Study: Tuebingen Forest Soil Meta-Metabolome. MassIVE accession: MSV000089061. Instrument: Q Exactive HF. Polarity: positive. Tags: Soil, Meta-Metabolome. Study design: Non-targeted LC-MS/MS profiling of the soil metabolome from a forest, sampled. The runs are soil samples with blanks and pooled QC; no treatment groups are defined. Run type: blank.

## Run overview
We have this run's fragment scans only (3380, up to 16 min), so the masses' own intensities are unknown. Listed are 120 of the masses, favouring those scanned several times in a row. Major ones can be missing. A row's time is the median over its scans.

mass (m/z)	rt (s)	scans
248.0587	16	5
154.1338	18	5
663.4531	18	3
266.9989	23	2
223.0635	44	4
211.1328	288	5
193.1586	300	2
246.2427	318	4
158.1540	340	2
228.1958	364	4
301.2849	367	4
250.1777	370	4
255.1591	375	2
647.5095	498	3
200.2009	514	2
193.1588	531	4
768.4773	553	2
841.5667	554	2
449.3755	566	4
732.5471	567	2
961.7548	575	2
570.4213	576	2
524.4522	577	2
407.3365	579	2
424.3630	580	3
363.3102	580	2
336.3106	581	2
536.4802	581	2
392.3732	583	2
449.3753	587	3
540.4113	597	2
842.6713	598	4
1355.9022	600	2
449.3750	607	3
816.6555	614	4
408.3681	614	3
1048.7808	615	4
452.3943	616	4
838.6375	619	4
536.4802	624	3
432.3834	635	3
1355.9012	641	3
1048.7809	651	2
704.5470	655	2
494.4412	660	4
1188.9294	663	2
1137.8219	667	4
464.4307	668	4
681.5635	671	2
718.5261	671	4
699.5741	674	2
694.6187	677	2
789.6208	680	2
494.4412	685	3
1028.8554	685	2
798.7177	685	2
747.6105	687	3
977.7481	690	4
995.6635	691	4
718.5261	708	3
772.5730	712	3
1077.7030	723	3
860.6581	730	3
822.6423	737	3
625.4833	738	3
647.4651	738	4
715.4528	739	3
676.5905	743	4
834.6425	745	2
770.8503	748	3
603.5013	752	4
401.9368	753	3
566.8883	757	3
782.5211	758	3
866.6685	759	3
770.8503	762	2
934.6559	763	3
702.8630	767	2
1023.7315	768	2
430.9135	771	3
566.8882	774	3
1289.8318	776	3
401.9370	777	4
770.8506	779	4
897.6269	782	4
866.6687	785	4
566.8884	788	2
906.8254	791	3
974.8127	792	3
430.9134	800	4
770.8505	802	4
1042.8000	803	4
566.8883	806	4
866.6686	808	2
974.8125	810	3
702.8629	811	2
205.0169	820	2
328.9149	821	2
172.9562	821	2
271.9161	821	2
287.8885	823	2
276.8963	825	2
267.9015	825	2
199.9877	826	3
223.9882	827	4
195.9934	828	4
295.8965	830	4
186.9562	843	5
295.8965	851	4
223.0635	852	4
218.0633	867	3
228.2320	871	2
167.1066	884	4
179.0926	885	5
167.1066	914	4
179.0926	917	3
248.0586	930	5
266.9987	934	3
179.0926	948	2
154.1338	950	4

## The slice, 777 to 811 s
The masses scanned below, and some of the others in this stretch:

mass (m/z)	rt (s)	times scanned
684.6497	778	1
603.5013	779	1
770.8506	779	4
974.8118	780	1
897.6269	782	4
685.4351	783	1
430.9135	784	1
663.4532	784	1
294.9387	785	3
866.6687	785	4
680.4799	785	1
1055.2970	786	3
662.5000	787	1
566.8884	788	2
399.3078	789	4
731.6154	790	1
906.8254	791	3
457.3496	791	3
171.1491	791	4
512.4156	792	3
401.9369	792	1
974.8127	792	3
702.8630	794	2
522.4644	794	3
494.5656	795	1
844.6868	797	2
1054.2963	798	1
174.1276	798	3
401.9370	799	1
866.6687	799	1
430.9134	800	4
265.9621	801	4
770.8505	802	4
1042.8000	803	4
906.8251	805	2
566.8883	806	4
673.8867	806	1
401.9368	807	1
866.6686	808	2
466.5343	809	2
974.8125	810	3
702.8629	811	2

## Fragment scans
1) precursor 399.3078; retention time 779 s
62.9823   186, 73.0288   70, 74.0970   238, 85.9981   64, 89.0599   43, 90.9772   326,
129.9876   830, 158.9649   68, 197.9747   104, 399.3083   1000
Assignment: By mass alone: 89.0599 C4H9O2+, 74.0970 C4H12N+, 73.0288 C3H5O2+.

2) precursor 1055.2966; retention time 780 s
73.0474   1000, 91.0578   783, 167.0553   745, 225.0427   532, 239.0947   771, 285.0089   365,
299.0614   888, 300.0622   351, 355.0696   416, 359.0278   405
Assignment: Likely siloxane background ion.

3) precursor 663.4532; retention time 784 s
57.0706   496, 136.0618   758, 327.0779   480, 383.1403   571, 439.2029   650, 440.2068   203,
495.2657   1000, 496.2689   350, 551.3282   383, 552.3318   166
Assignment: [M+H]+ of C42H63O4P, probably Tris(2,4-di-tert-butylphenyl)phosphate, CC(C)(C)c1ccc(OP(=O)(Oc2ccc(C(C)(C)C)cc2C(C)(C)C)Oc2ccc(C(C)(C)C)cc2C(C)(C)C)c(C(C)(C)C)c1.

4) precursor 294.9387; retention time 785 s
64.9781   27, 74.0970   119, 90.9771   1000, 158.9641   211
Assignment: Likely salt cluster ion.

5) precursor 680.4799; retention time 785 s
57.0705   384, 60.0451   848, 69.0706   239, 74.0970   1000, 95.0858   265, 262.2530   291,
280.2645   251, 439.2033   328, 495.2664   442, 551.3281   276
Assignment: Comes out with scan 3, and the two masses fit one molecule, C42H63O4P, as [M+H]+ there and [M+NH4]+ here. So this ion is probably C42H67NO4P+.
Annotated peaks: 57.0705: C4H9+ | 69.0706: C5H9+ | 95.0858: C7H11+ | 262.2530: C18H32N+ | 280.2645: C18H34NO+ | 495.2664: C30H40O4P+

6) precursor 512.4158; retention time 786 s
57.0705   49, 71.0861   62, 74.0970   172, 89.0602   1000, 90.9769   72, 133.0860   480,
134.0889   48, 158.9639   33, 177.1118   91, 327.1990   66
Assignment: [M+NH4]+ of C26H54O8; a weak lead is Dodecylheptaglycol, CCCCCCCCCCCCOCCOCCOCCOCCOCCOCCOCCO or something close to it. Class: Organooxygen compounds.
Annotated peaks: 57.0705: C4H9+ | 71.0861: C5H11+ | 89.0602: C4H9O2+ | 133.0860: C6H13O3+ | 177.1118: C8H17O4+

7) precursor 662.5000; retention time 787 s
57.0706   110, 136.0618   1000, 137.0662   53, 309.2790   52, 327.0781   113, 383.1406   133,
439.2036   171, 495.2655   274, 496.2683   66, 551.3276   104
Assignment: Tentative composition C40H64N5O3+. The call may need more than this one scan.
Possible structures for C40H63N5O3 [M+H]+ (probability): adenosylhopane, CC(CCC1OC(n2cnc3c(N)ncnc32)C(O)C1O)C1CCC2(C)C1CCC1(C)C2CCC2C3(C)CCCC(C)(C)C3CCC21C, p=0.24 | not listed, p=0.76
Annotated peaks: 57.0706: C4H9+ | 136.0618: C5H6N5+ | 309.2790: C20H37O2+

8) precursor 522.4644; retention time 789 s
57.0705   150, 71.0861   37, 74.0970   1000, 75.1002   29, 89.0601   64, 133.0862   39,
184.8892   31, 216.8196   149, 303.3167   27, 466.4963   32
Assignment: Tentative formulas, best first: C29H65NO4P+ 0.79. Under C29H65NO4P+: assigned product ions: 74.0970 C4H12N+, 57.0705 C4H9+.

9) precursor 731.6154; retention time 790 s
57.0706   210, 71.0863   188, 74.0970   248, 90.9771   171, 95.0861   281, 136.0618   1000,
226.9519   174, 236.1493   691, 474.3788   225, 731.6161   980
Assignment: By mass alone: 136.0618 C5H6N5+, 95.0861 C7H11+, 74.0970 C4H12N+. Commonly read as 136.0618 (protonated adenine), though other structures fit.

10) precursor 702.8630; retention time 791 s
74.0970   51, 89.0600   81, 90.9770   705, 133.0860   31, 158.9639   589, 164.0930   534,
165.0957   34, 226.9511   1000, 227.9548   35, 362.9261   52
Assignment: By mass alone: 89.0600 C4H9O2+, 74.0970 C4H12N+.

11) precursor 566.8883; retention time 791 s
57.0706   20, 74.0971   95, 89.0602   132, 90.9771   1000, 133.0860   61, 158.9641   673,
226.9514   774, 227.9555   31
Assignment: Likely salt cluster ion.

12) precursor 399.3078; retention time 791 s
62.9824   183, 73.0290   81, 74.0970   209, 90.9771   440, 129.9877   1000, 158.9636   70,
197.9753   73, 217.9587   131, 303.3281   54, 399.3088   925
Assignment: By mass alone: 74.0970 C4H12N+, 73.0290 C3H5O2+.

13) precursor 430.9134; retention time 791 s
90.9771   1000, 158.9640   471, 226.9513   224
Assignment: Likely salt cluster ion.

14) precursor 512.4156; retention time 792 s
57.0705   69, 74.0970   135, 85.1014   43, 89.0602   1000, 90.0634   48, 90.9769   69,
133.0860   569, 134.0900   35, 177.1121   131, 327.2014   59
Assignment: [M+NH4]+ of C26H54O8; a weak lead is Dodecylheptaglycol, CCCCCCCCCCCCOCCOCCOCCOCCOCCOCCOCCO or something close to it. Class: Organooxygen compounds.
Annotated peaks: 57.0705: C4H9+ | 85.1014: C6H13+ | 89.0602: C4H9O2+ | 133.0860: C6H13O3+ | 177.1121: C8H17O4+

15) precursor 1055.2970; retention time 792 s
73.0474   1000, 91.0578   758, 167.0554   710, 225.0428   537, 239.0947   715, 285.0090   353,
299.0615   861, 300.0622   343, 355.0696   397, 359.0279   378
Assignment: Likely siloxane background ion.

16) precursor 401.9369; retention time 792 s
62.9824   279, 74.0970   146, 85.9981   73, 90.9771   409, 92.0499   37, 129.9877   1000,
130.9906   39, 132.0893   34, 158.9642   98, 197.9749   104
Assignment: Likely inorganic or metal-containing ion.

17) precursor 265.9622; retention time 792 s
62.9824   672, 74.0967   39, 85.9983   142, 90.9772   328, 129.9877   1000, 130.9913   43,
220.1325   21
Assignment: Likely inorganic or metal-containing ion.

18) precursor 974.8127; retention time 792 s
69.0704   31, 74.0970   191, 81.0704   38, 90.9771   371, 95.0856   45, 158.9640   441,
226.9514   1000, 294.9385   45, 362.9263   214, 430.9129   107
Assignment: Likely salt cluster ion.

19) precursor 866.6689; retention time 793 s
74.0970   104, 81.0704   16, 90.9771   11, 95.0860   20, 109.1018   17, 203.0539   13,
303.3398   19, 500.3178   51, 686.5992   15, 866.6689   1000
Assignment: Likely the lipid HexCer 42:1;O4 (C48H93NO10, [M+Na]+). A better scan would help confirm this.
Annotated peaks: 74.0970: C4H12N+ | 81.0704: C6H9+ | 95.0860: C7H11+ | 109.1018: C8H13+ | 203.0539: C6H12NaO6+ | 866.6689: precursor

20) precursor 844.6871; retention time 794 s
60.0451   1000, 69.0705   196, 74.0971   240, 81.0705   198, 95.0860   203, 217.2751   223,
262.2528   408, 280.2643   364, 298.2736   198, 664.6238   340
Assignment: A weak lead: HexCer 42:1;O4, C48H93NO10, [M+H]+.
Annotated peaks: 60.0451: C2H6NO+ | 69.0705: C5H9+ | 74.0971: C4H12N+ | 81.0705: C6H9+ | 95.0860: C7H11+ | 262.2528: C18H32N+ | 280.2643: C18H34NO+

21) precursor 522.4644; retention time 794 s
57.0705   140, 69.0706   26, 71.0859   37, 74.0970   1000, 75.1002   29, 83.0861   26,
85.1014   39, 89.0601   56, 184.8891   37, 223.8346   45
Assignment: Tentative formulas, best first: C29H65NO4P+ 0.80. Under C29H65NO4P+: assigned ions: 74.0970 C4H12N+, 57.0705 C4H9+.

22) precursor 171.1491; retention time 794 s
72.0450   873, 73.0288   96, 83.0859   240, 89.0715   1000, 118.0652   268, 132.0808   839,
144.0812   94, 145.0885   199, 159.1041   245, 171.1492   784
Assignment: Ion C9H19N2O+, likely [M+H]+ of C9H18N2O; structure open.
Possible structures for C9H18N2O [M+H]+ (probability): 3-Cyclohexyl-1,1-dimethylurea, CN(C)C(=O)NC1CCCCC1, p=0.16 | not listed, p=0.84
Annotated peaks: 72.0450: C3H6NO+ (loss of C6H13N) | 83.0859: C6H11+ (loss of C3H8N2O) | 89.0715: C3H9N2O+ (loss of C6H10) | 171.1492: precursor

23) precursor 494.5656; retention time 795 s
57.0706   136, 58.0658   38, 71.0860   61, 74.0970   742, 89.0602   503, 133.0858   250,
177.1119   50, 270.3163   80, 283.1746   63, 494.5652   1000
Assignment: The ion is C34H72N+. Class: Organonitrogen compounds.
Annotated peaks: 57.0706: C4H9+ | 58.0658: C3H8N+ | 71.0860: C5H11+ | 74.0970: C4H12N+ | 270.3163: C18H40N+ | 494.5652: precursor

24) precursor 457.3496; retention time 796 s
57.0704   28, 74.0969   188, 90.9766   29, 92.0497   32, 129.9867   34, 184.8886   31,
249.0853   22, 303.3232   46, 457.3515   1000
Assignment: By mass alone: 92.0497 C6H6N+, 74.0969 C4H12N+, 57.0704 C4H9+.

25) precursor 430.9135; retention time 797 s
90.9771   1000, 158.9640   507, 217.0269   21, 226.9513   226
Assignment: Likely salt cluster ion.

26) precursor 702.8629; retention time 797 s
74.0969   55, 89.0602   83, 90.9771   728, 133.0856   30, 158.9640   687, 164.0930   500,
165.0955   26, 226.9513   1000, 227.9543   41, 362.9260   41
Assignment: By mass alone: 89.0602 C4H9O2+, 74.0969 C4H12N+.

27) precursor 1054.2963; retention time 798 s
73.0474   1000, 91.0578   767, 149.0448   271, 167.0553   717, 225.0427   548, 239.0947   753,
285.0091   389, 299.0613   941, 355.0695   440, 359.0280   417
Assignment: Likely siloxane background ion.

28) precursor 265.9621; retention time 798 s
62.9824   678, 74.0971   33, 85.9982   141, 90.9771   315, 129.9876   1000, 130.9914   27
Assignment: Likely inorganic or metal-containing ion.

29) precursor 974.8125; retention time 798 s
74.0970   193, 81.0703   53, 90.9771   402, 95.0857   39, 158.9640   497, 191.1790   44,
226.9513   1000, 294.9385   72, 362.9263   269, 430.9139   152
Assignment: Likely salt cluster ion.

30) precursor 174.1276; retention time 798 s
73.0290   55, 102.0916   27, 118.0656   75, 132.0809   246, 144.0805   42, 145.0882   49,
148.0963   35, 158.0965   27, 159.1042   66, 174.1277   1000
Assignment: [M+H]+ of C12H15N, probably 2,2,4-Trimethyl-1,2-dihydroquinoline, CC1=CC(C)(C)Nc2ccccc21. Class: Quinolines and derivatives.
Possible structures for C12H15N [M+H]+ (probability): 2,2,4-Trimethyl-1,2-dihydroquinoline, CC1=CC(C)(C)Nc2ccccc21, p=0.75 | not listed, p=0.25
Annotated peaks: 118.0656: C8H8N+ (loss of C4H8) | 132.0809: C9H10N+ (loss of C3H6) | 144.0805: C10H10N+ (loss of C2H6) | 145.0882: C10H11N+• | 158.0965: C11H12N+ (loss of CH4) | 159.1042: C11H13N+• | 174.1277: precursor

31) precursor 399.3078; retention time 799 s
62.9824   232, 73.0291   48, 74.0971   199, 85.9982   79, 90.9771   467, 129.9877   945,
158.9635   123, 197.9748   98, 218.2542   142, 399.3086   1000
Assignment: By mass alone: 74.0971 C4H12N+, 73.0291 C3H5O2+.

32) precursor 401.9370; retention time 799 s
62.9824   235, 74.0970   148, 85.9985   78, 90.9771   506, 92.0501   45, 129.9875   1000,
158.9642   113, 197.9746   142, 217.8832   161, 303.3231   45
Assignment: Likely inorganic or metal-containing ion.

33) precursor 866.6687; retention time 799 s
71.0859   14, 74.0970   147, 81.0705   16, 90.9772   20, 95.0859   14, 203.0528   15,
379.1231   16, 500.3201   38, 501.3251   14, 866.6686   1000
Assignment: A weak lead: HexCer 42:1;O4, C48H93NO10, [M+Na]+. This ion alone may not settle the call.
Annotated peaks: 71.0859: C5H11+ | 74.0970: C4H12N+ | 81.0705: C6H9+ | 95.0859: C7H11+ | 203.0528: C6H12NaO6+ | 500.3201: C24H47NNaO8+ | 866.6686: precursor

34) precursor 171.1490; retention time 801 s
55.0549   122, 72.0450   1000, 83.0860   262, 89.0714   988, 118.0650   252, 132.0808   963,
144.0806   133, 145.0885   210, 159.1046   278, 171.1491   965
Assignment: Ion C9H19N2O+, likely [M+H]+ of C9H18N2O; structure open.
Possible structures for C9H18N2O [M+H]+ (probability): 3-Cyclohexyl-1,1-dimethylurea, CN(C)C(=O)NC1CCCCC1, p=0.16 | not listed, p=0.84
Annotated peaks: 55.0549: C4H7+ | 72.0450: C3H6NO+ (loss of C6H13N) | 83.0860: C6H11+ (loss of C3H8N2O) | 89.0714: C3H9N2O+ (loss of C6H10) | 171.1491: precursor

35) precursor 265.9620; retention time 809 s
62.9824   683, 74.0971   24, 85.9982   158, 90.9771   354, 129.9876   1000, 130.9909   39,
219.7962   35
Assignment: Likely inorganic or metal-containing ion.

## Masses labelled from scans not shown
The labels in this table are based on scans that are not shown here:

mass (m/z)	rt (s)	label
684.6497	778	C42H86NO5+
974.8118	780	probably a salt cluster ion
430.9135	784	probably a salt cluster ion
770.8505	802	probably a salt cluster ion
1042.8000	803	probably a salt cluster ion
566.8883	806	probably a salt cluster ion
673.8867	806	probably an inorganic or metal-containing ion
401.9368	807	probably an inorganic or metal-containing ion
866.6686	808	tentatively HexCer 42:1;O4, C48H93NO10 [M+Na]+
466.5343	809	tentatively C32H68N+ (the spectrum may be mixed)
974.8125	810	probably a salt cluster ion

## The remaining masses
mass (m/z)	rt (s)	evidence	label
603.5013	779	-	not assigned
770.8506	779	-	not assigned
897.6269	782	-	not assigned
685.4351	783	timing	probably [M+Na]+ of the molecule that gives 663.4532 (likely Tris(2,4-di-tert-butylphenyl)phosphate), usually a lab contaminant
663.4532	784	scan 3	likely Tris(2,4-di-tert-butylphenyl)phosphate, C42H63O4P [M+H]+, usually a lab contaminant
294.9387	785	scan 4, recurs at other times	probably a salt cluster ion (perhaps background, or a peak's tail)
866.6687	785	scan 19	likely HexCer 42:1;O4, C48H93NO10 [M+Na]+
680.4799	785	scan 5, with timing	probably [M+NH4]+ of the molecule that gives 663.4532 (likely Tris(2,4-di-tert-butylphenyl)phosphate), usually a lab contaminant
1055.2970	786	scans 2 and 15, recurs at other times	probably a siloxane background ion (perhaps background, or a peak's tail)
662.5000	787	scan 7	tentatively C40H64N5O3+
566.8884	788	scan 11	probably a salt cluster ion
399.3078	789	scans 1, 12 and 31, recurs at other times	not assigned (perhaps background, or a peak's tail)
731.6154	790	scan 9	not assigned
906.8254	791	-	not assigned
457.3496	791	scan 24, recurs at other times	not assigned (perhaps background, or a peak's tail)
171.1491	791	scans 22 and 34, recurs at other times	probably C9H18N2O [M+H]+ (perhaps background, or a peak's tail)
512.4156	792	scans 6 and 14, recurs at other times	tentatively Dodecylheptaglycol or an isomer, C26H54O8 [M+NH4]+, usually a lab contaminant (perhaps background, or a peak's tail)
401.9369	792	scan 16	probably an inorganic or metal-containing ion
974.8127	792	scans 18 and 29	probably a salt cluster ion
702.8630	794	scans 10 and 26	not assigned
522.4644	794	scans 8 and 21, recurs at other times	not assigned (perhaps background, or a peak's tail)
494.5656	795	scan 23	C34H72N+
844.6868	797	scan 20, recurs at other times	tentatively HexCer 42:1;O4, C48H93NO10 [M+H]+ (perhaps background, or a peak's tail)
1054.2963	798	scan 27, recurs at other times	probably a siloxane background ion (perhaps background, or a peak's tail)
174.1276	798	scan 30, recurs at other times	likely 2,2,4-Trimethyl-1,2-dihydroquinoline, C12H15N [M+H]+, usually a lab contaminant (perhaps background, or a peak's tail)
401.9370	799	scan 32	probably an inorganic or metal-containing ion
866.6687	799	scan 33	tentatively HexCer 42:1;O4, C48H93NO10 [M+Na]+
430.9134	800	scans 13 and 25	probably a salt cluster ion
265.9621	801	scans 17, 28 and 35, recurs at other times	probably an inorganic or metal-containing ion (perhaps background, or a peak's tail)
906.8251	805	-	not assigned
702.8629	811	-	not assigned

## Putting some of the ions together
- At 784 s, 3 masses probably come from one molecule, likely Tris(2,4-di-tert-butylphenyl)phosphate (C42H63O4P), usually a lab contaminant: 663.4532 [M+H]+, 685.4351 [M+Na]+ and 680.4799 [M+NH4]+.